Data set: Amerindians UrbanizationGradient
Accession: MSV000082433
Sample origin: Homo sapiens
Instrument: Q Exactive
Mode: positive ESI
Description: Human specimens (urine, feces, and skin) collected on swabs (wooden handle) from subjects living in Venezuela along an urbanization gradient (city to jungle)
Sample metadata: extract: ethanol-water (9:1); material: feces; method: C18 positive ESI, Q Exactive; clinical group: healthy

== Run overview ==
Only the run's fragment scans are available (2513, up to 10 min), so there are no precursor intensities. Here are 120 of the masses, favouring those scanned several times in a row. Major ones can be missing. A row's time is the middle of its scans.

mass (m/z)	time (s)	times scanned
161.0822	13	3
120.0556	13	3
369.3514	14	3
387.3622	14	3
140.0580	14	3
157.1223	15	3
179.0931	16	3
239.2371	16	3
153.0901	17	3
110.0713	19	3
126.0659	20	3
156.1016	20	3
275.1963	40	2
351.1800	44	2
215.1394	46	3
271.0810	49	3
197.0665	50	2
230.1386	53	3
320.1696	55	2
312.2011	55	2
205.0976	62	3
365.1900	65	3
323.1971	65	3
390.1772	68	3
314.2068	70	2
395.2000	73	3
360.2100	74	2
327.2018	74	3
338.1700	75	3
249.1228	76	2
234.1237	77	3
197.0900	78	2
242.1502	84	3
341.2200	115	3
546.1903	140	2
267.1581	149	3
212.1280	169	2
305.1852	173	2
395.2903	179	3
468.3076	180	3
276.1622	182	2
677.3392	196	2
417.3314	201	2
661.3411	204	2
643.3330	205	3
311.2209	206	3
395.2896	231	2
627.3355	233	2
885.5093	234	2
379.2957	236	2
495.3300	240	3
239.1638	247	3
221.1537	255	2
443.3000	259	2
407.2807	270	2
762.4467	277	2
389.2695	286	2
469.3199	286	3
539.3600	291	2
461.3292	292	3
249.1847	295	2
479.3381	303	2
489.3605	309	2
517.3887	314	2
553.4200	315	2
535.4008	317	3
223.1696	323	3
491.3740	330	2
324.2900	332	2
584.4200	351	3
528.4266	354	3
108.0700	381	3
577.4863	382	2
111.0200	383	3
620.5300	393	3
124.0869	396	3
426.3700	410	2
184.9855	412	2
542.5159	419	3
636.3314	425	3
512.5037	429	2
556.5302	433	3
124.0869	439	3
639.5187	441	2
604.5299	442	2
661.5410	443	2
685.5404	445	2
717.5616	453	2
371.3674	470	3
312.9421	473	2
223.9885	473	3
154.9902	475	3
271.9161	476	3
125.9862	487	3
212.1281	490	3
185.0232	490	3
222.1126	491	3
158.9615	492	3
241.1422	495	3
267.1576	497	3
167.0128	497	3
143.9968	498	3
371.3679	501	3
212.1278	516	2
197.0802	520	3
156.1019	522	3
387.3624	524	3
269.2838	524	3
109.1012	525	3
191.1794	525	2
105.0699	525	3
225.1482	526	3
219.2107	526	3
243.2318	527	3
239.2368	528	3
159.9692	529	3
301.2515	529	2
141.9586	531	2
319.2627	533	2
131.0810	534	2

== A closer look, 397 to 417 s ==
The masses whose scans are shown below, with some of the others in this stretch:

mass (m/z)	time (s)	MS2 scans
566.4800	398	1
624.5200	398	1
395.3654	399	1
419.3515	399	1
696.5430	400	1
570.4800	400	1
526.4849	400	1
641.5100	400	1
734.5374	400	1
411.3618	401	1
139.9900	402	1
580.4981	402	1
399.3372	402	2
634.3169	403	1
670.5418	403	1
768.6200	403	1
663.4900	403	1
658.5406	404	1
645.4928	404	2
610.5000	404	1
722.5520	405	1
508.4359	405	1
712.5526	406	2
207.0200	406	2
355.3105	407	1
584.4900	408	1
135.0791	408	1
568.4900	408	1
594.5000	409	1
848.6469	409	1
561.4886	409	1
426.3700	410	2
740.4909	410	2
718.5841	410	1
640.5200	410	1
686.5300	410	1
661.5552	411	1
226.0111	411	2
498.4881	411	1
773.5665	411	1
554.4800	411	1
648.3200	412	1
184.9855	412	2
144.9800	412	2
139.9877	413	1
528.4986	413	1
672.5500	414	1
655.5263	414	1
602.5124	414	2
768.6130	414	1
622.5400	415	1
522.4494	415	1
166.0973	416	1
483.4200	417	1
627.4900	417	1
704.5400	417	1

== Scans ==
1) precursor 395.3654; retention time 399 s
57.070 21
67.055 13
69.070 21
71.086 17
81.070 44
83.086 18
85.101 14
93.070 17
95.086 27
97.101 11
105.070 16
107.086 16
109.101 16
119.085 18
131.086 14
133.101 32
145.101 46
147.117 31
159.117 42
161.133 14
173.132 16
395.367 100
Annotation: Ion C29H47+, likely [M+H-2H2O]+ of C29H50O2; structure open. Likely class: Steroids and steroid derivatives.
Peak formulas, by exact mass: 395.367 = C29H47+ (precursor); 173.132 = C13H17+; 161.133 = C12H17+; 159.117 = C12H15+; 147.117 = C11H15+; 145.101 = C11H13+; 131.086 = C10H11+; 119.085 = C9H11+; 109.101 = C8H13+; 107.086 = C8H11+; 105.070 = C8H9+; 97.101 = C7H13+; 95.086 = C7H11+; 93.070 = C7H9+; 85.101 = C6H13+; 83.086 = C6H11+; 81.070 = C6H9+; 71.086 = C5H11+; 69.070 = C5H9+; 67.055 = C5H7+; 57.070 = C4H9+

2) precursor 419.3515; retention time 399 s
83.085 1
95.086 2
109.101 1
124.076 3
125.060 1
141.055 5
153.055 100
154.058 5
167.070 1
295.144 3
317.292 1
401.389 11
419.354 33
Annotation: Ion C27H47O3+, likely [M+H]+ of C27H46O3; structure open.
Peak formulas, by exact mass: 419.354 = C27H47O3+ (precursor); 153.055 = C8H9O3+; 141.055 = C7H9O3+
Possible structures for C27H46O3 [M+H]+ (probability): CCCCCCCCCCCCCCCCCCCCC1=CC(=O)C=C(OC)C1=O (in silico): 8%; COc1c(O)cc(O)cc1CCC(C)CCCC(C)CCCC(C)CCC=C(C)C: 4%; not listed: 88%

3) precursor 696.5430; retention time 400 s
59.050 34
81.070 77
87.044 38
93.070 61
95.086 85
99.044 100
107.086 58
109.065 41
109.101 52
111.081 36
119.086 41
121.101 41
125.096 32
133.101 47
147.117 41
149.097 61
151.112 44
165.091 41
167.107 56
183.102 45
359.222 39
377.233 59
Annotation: Tentative formulas, best first: C40H74NO8+, score 0.42. Small ions: 149.097 C10H13O+, 147.117 C11H15+, 119.086 C9H11+, 109.101 C8H13+, 107.086 C8H11+, 95.086 C7H11+, 93.070 C7H9+, 87.044 C4H7O2+, 81.070 C6H9+, 59.050 C3H7O+.

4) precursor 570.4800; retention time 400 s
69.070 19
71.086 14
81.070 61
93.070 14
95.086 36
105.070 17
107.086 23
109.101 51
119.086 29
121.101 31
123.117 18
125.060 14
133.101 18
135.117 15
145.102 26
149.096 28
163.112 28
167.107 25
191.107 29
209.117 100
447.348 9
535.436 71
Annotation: Small ions: 145.102 C11H13+, 135.117 C10H15+, 123.117 C9H15+, 119.086 C9H11+, 109.101 C8H13+, 107.086 C8H11+, 105.070 C8H9+, 95.086 C7H11+, 93.070 C7H9+, 81.070 C6H9+, 71.086 C5H11+, 69.070 C5H9+.

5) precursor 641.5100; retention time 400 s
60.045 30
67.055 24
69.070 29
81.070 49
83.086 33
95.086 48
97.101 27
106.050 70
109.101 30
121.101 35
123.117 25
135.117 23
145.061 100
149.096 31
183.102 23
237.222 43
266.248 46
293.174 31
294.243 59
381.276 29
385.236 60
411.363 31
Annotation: Tentatively Topostin D (D640), CCCCCCCCCCCCCC(CC(=O)NCC(=O)NC(CO)C(=O)O)OC(=O)CCCCCCCCCCCC(C)C or a related isomer (C36H68N2O7, [M+H]+). Likely class: Carboxylic acids and derivatives.
Peak formulas, by exact mass: 385.236 = C19H33N2O6+; 381.276 = C21H37N2O4+; 294.243 = C18H32NO2+; 293.174 = C17H25O4+; 266.248 = C17H32NO+; 237.222 = C16H29O+; 183.102 = C10H15O3+; 149.096 = C10H13O+; 145.061 = C5H9N2O3+; 135.117 = C10H15+; 123.117 = C9H15+; 109.101 = C8H13+; 106.050 = C3H8NO3+; 97.101 = C7H13+; 95.086 = C7H11+; 83.086 = C6H11+; 81.070 = C6H9+; 69.070 = C5H9+; 67.055 = C5H7+; 60.045 = C2H6NO+

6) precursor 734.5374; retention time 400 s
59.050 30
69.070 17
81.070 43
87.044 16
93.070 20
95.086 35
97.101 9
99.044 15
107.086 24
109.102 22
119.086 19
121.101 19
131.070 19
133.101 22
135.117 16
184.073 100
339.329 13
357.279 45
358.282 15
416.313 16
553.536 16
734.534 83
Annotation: Tentative formulas, best first: C46H72NO6+, score 0.11. Small ions: 135.117 C10H15+, 119.086 C9H11+, 109.102 C8H13+, 107.086 C8H11+, 97.101 C7H13+, 95.086 C7H11+, 93.070 C7H9+, 87.044 C4H7O2+, 81.070 C6H9+, 69.070 C5H9+, 59.050 C3H7O+.

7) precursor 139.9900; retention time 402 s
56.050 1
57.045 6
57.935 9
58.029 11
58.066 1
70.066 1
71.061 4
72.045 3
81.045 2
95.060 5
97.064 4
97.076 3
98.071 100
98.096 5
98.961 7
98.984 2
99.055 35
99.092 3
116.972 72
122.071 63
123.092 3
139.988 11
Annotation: Unknown.

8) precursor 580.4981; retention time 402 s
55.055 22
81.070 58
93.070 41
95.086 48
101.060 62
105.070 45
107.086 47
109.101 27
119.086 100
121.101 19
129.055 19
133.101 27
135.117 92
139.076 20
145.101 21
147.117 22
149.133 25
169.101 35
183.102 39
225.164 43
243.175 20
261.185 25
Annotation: Small ions: 169.101 C13H13+, 149.133 C11H17+, 147.117 C11H15+, 145.101 C11H13+, 135.117 C10H15+, 119.086 C9H11+, 109.101 C8H13+, 107.086 C8H11+, 105.070 C8H9+, 95.086 C7H11+, 93.070 C7H9+, 81.070 C6H9+, 55.055 C4H7+.

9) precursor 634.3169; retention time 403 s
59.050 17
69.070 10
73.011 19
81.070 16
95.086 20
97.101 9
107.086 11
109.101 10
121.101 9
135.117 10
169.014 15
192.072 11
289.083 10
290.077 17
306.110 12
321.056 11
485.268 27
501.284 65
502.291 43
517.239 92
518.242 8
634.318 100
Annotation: Small ions: 135.117 C10H15+, 109.101 C8H13+, 107.086 C8H11+, 97.101 C7H13+, 95.086 C7H11+, 81.070 C6H9+, 69.070 C5H9+, 59.050 C3H7O+.

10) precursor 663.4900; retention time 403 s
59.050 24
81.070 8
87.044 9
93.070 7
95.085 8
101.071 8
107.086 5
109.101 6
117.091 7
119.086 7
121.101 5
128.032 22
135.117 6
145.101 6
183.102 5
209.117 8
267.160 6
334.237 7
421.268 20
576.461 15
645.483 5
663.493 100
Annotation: Elutes with scan 5, and the two masses fit one molecule, C36H68N2O7, as [M+H]+ there and [M+Na]+ here. The ion is then C36H68N2NaO7+.
Peak formulas, by exact mass: 663.493 = C36H68N2NaO7+ (precursor); 645.483 = C36H66N2NaO6+ (loss of H2O); 421.268 = C21H38N2NaO5+; 267.160 = C15H23O4+; 209.117 = C12H17O3+; 183.102 = C10H15O3+; 145.101 = C11H13+; 135.117 = C10H15+; 128.032 = C3H7NNaO3+; 119.086 = C9H11+; 117.091 = C6H13O2+; 109.101 = C8H13+; 107.086 = C8H11+; 101.071 = C4H9N2O+; 95.085 = C7H11+; 93.070 = C7H9+; 87.044 = C4H7O2+; 81.070 = C6H9+; 59.050 = C3H7O+

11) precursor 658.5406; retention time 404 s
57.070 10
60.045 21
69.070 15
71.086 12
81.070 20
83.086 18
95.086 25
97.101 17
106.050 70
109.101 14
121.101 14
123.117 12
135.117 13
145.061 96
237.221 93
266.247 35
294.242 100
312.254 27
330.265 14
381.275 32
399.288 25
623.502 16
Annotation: Comes out with scan 5, and together they fit one molecule, C36H68N2O7, as [M+H]+ there and [M+NH4]+ here. From this scan alone: Tentatively CCCCCCCCCCCCCCCCCCC(=O)OC(CCCCC)CCCCCC(=O)NCC(=O)NC(CO)C(=O)O or a related isomer (C36H68N2O7, [M+NH4]+). Likely class: Carboxylic acids and derivatives.
Peak formulas, by exact mass: 623.502 = C36H67N2O6+ (loss of H2O + NH3); 399.288 = C21H39N2O5+; 330.265 = C18H36NO4+; 312.254 = C18H34NO3+; 294.242 = C18H32NO2+; 266.247 = C17H32NO+; 237.221 = C16H29O+; 145.061 = C5H9N2O3+; 135.117 = C10H15+; 123.117 = C9H15+; 109.101 = C8H13+; 106.050 = C3H8NO3+; 97.101 = C7H13+; 95.086 = C7H11+; 83.086 = C6H11+; 81.070 = C6H9+; 71.086 = C5H11+; 69.070 = C5H9+; 60.045 = C2H6NO+; 57.070 = C4H9+

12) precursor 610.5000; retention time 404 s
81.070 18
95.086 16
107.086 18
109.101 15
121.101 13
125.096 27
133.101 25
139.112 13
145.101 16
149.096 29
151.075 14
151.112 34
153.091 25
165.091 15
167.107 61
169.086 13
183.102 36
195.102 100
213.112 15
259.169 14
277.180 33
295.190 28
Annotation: Tentative formulas, best first: C36H68NO6+, score 0.28. Small ions: 145.101 C11H13+, 109.101 C8H13+, 107.086 C8H11+, 95.086 C7H11+, 81.070 C6H9+.

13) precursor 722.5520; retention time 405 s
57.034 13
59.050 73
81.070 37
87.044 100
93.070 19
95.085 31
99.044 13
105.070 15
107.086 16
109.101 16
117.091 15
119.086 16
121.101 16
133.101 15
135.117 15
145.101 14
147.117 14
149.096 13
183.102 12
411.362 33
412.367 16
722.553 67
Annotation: Tentatively the lipid HexCer 34:1;O2 (C40H77NO8, [M+Na]+). Another ion of the same compound would help confirm this.
Peak formulas, by exact mass: 722.553 = C40H77NNaO8+ (precursor); 411.362 = C27H48NaO+; 183.102 = C10H15O3+; 149.096 = C10H13O+; 147.117 = C11H15+; 145.101 = C11H13+; 135.117 = C10H15+; 119.086 = C9H11+; 117.091 = C6H13O2+; 109.101 = C8H13+; 107.086 = C8H11+; 105.070 = C8H9+; 99.044 = C5H7O2+; 95.085 = C7H11+; 93.070 = C7H9+; 87.044 = C4H7O2+; 81.070 = C6H9+; 59.050 = C3H7O+; 57.034 = C3H5O+

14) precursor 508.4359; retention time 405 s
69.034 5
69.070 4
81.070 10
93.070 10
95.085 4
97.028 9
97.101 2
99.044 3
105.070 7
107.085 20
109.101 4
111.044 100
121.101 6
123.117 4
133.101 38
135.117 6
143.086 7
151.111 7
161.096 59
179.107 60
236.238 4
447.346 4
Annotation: Ion C31H58NO4+, likely [M+NH4]+ of C31H54O4; structure open.
Peak formulas, by exact mass: 236.238 = C16H30N+; 179.107 = C11H15O2+; 161.096 = C11H13O+; 151.111 = C10H15O+; 143.086 = C11H11+; 135.117 = C10H15+; 111.044 = C6H7O2+; 107.085 = C8H11+; 105.070 = C8H9+; 97.028 = C5H5O2+; 93.070 = C7H9+; 81.070 = C6H9+; 69.070 = C5H9+; 69.034 = C4H5O+

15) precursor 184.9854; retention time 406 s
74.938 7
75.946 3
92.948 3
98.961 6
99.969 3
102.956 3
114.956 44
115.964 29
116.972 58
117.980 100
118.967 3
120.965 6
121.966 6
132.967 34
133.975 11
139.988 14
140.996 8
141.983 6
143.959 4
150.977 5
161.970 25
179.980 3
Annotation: Likely inorganic or metal-containing ion.

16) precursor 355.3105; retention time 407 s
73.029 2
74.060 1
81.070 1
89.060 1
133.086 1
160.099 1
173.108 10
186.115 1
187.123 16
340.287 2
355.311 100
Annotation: Best ion formula, uncertain: C24H39N2+.
Peak formulas, by exact mass: 355.311 = C24H39N2+ (precursor); 340.287 = C23H36N2+•; 187.123 = C12H15N2+; 173.108 = C11H13N2+

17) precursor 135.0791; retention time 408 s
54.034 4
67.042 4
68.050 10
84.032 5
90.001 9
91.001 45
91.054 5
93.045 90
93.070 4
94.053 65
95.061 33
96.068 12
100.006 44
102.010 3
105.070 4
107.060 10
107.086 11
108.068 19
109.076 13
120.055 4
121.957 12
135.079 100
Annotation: Precursor loses HCN to 108.068. Small ions: 107.086 C8H11+, 107.060 C6H7N2+, 95.061 C5H7N2+, 93.045 C5H5N2+, 91.054 C7H7+, 68.050 C4H6N+.

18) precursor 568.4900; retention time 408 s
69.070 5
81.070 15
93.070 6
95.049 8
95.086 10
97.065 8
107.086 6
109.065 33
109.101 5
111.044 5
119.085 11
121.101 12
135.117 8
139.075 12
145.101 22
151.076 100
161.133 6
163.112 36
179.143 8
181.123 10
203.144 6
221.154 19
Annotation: Tentative formulas, best first: C34H66NO5+, score 0.39. Small ions: 161.133 C12H17+, 145.101 C11H13+, 135.117 C10H15+, 119.085 C9H11+, 109.101 C8H13+, 107.086 C8H11+, 95.086 C7H11+, 93.070 C7H9+, 81.070 C6H9+, 69.070 C5H9+.

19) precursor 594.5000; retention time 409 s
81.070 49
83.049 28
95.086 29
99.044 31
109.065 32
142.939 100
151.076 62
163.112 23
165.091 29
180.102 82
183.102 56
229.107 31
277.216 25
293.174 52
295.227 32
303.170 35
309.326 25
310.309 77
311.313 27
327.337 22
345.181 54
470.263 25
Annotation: Small ions: 95.086 C7H11+, 81.070 C6H9+.

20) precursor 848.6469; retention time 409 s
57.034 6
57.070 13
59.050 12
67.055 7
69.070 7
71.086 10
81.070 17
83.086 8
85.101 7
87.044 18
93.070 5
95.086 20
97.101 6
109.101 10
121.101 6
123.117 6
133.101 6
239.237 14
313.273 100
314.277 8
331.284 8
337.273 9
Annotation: Small ions: 123.117 C9H15+, 109.101 C8H13+, 97.101 C7H13+, 95.086 C7H11+, 93.070 C7H9+, 87.044 C4H7O2+, 85.101 C6H13+, 83.086 C6H11+, 81.070 C6H9+, 71.086 C5H11+, 69.070 C5H9+, 67.055 C5H7+, 59.050 C3H7O+, 57.070 C4H9+, 57.034 C3H5O+.

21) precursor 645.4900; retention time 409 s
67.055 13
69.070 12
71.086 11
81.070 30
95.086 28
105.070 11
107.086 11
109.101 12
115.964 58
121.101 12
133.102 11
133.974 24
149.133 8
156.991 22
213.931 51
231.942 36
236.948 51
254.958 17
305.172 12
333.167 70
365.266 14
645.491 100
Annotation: Small ions: 149.133 C11H17+, 109.101 C8H13+, 107.086 C8H11+, 105.070 C8H9+, 95.086 C7H11+, 81.070 C6H9+, 71.086 C5H11+, 69.070 C5H9+, 67.055 C5H7+.

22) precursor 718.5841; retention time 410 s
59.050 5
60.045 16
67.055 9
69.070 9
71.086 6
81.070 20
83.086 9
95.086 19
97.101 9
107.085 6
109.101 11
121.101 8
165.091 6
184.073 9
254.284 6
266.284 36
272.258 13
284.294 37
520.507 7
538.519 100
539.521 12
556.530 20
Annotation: Tentatively the lipid HexCer 34:0;O3 (C40H79NO9, [M+H]+).
Peak formulas, by exact mass: 556.530 = C34H70NO4+; 538.519 = C34H68NO3+; 520.507 = C34H66NO2+; 284.294 = C18H38NO+; 272.258 = C16H34NO2+; 266.284 = C18H36N+; 254.284 = C17H36N+; 165.091 = C10H13O2+; 109.101 = C8H13+; 107.085 = C8H11+; 97.101 = C7H13+; 95.086 = C7H11+; 83.086 = C6H11+; 81.070 = C6H9+; 71.086 = C5H11+; 69.070 = C5H9+; 67.055 = C5H7+; 60.045 = C2H6NO+; 59.050 = C3H7O+

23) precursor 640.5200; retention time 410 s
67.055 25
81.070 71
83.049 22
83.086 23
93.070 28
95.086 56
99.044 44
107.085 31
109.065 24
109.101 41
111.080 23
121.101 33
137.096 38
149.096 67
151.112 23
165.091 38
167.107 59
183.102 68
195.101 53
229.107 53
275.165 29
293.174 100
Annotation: Small ions: 109.101 C8H13+, 107.085 C8H11+, 95.086 C7H11+, 93.070 C7H9+, 83.086 C6H11+, 83.049 C5H7O+, 81.070 C6H9+, 67.055 C5H7+.

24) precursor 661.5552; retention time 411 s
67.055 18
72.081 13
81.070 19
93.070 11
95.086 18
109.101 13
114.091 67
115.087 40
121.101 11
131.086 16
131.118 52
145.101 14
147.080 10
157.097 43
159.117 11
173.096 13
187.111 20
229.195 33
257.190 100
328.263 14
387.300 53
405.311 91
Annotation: Small ions: 159.117 C12H15+, 145.101 C11H13+, 131.086 C10H11+, 115.087 C5H11N2O+, 109.101 C8H13+, 95.086 C7H11+, 93.070 C7H9+, 81.070 C6H9+, 72.081 C4H10N+, 67.055 C5H7+.

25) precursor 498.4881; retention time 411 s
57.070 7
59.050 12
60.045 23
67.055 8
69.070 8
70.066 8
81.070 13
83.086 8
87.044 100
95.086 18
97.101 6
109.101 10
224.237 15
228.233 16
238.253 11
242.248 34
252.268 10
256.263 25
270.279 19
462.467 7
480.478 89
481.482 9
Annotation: Likely the lipid Cer 31:0;O2 (C31H63NO3, [M+H]+).
Peak formulas, by exact mass: 480.478 = C31H62NO2+ (loss of H2O); 462.467 = C31H60NO+ (loss of 2 H2O); 270.279 = C17H36NO+; 256.263 = C16H34NO+; 252.268 = C17H34N+; 242.248 = C15H32NO+; 238.253 = C16H32N+; 228.233 = C14H30NO+; 224.237 = C15H30N+; 109.101 = C8H13+; 97.101 = C7H13+; 95.086 = C7H11+; 87.044 = C4H7O2+; 83.086 = C6H11+; 81.070 = C6H9+; 70.066 = C4H8N+; 69.070 = C5H9+; 67.055 = C5H7+; 60.045 = C2H6NO+; 59.050 = C3H7O+; 57.070 = C4H9+

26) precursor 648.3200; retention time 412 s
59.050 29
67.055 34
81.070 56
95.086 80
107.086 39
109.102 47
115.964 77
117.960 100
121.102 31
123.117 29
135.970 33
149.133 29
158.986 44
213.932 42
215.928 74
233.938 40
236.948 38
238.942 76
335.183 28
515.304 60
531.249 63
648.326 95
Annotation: Small ions: 149.133 C11H17+, 123.117 C9H15+, 109.102 C8H13+, 107.086 C8H11+, 95.086 C7H11+, 81.070 C6H9+, 67.055 C5H7+, 59.050 C3H7O+.

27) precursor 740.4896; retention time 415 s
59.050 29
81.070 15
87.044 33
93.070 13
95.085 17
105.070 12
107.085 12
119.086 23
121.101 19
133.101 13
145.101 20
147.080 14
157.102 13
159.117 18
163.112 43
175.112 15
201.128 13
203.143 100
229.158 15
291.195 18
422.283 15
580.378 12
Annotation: Tentative formulas, best first: C40H71NO9P+, score 0.09. Small ions: 159.117 C12H15+, 157.102 C12H13+, 145.101 C11H13+, 119.086 C9H11+, 107.085 C8H11+, 105.070 C8H9+, 95.085 C7H11+, 93.070 C7H9+, 87.044 C4H7O2+, 81.070 C6H9+, 59.050 C3H7O+.

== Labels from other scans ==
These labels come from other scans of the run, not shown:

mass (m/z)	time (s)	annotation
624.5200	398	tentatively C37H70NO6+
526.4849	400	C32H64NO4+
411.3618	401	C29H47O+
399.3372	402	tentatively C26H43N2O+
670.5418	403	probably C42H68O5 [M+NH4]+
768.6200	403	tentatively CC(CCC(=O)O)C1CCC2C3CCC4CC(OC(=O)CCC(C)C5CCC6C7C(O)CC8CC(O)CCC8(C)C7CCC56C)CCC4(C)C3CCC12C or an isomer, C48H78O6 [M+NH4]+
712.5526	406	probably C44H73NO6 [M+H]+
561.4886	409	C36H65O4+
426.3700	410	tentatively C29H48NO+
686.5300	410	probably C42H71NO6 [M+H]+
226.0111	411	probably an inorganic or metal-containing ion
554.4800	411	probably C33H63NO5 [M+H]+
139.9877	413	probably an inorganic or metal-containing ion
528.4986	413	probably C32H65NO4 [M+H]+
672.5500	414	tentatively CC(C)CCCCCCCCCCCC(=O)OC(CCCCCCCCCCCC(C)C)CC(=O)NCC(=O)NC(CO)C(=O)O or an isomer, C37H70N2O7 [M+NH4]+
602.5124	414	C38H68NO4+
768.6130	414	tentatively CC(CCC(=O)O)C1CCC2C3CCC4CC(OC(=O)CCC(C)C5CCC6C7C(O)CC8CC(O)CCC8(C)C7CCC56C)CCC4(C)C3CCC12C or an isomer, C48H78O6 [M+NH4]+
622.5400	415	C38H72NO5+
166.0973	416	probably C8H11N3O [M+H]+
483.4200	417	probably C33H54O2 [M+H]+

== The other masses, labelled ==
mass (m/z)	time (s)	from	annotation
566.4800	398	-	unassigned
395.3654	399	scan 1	probably C29H50O2 [M+H-2H2O]+
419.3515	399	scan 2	probably C27H46O3 [M+H]+
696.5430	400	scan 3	unassigned
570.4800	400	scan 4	unassigned
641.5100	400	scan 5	tentatively Topostin D (D640) or an isomer, C36H68N2O7 [M+H]+
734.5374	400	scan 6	unassigned
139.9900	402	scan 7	unassigned
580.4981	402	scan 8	unassigned
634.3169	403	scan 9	unassigned
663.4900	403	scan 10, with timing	probably [M+Na]+ of the molecule that gives 641.5100 (tentatively Topostin D (D640) or an isomer)
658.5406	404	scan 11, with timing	tentatively CCCCCCCCCCCCCCCCCCC(=O)OC(CCCCC)CCCCCC(=O)NCC(=O)NC(CO)C(=O)O or an isomer, C36H68N2O7 [M+NH4]+, though it may just be [M+NH4]+ of the molecule that gives 641.5100 (tentatively Topostin D (D640) or an isomer)
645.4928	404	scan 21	unassigned
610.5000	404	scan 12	unassigned
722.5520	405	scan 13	tentatively HexCer 34:1;O2, C40H77NO8 [M+Na]+
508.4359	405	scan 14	probably C31H54O4 [M+NH4]+
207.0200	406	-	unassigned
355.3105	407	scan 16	tentatively C24H39N2+
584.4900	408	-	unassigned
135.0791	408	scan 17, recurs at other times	unassigned (perhaps background, or a peak's tail)
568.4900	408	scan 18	unassigned
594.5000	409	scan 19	unassigned
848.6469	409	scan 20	unassigned
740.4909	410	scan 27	unassigned
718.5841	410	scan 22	tentatively HexCer 34:0;O3, C40H79NO9 [M+H]+
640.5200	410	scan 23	unassigned
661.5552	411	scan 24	unassigned
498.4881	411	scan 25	likely Cer 31:0;O2, C31H63NO3 [M+H]+
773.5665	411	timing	probably [M+Na]+ of the molecule that gives 768.6130 (C48H78O6)
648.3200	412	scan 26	unassigned
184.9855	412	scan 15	probably an inorganic or metal-containing ion
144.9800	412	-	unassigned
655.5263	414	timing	probably [M+H]+ of the molecule that gives 672.5500 (C37H70N2O7)
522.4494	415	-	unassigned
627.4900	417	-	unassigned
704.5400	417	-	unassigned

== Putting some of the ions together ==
- At 400 s, 2 masses probably come from one molecule, tentatively Topostin D (D640) or an isomer (C36H68N2O7): 641.5100 [M+H]+ and 663.4900 [M+Na]+.
- At 414 s, 2 masses probably come from one molecule, tentatively CC(C)CCCCCCCCCCCC(=O)OC(CCCCCCCCCCCC(C)C)CC(=O)NCC(=O)NC(CO)C(=O)O or an isomer (C37H70N2O7): 672.5500 [M+NH4]+ and 655.5263 [M+H]+.
- At 414 s, 2 masses probably come from one molecule, tentatively CC(CCC(=O)O)C1CCC2C3CCC4CC(OC(=O)CCC(C)C5CCC6C7C(O)CC8CC(O)CCC8(C)C7CCC56C)CCC4(C)C3CCC12C or an isomer (C48H78O6): 768.6130 [M+NH4]+ and 773.5665 [M+Na]+.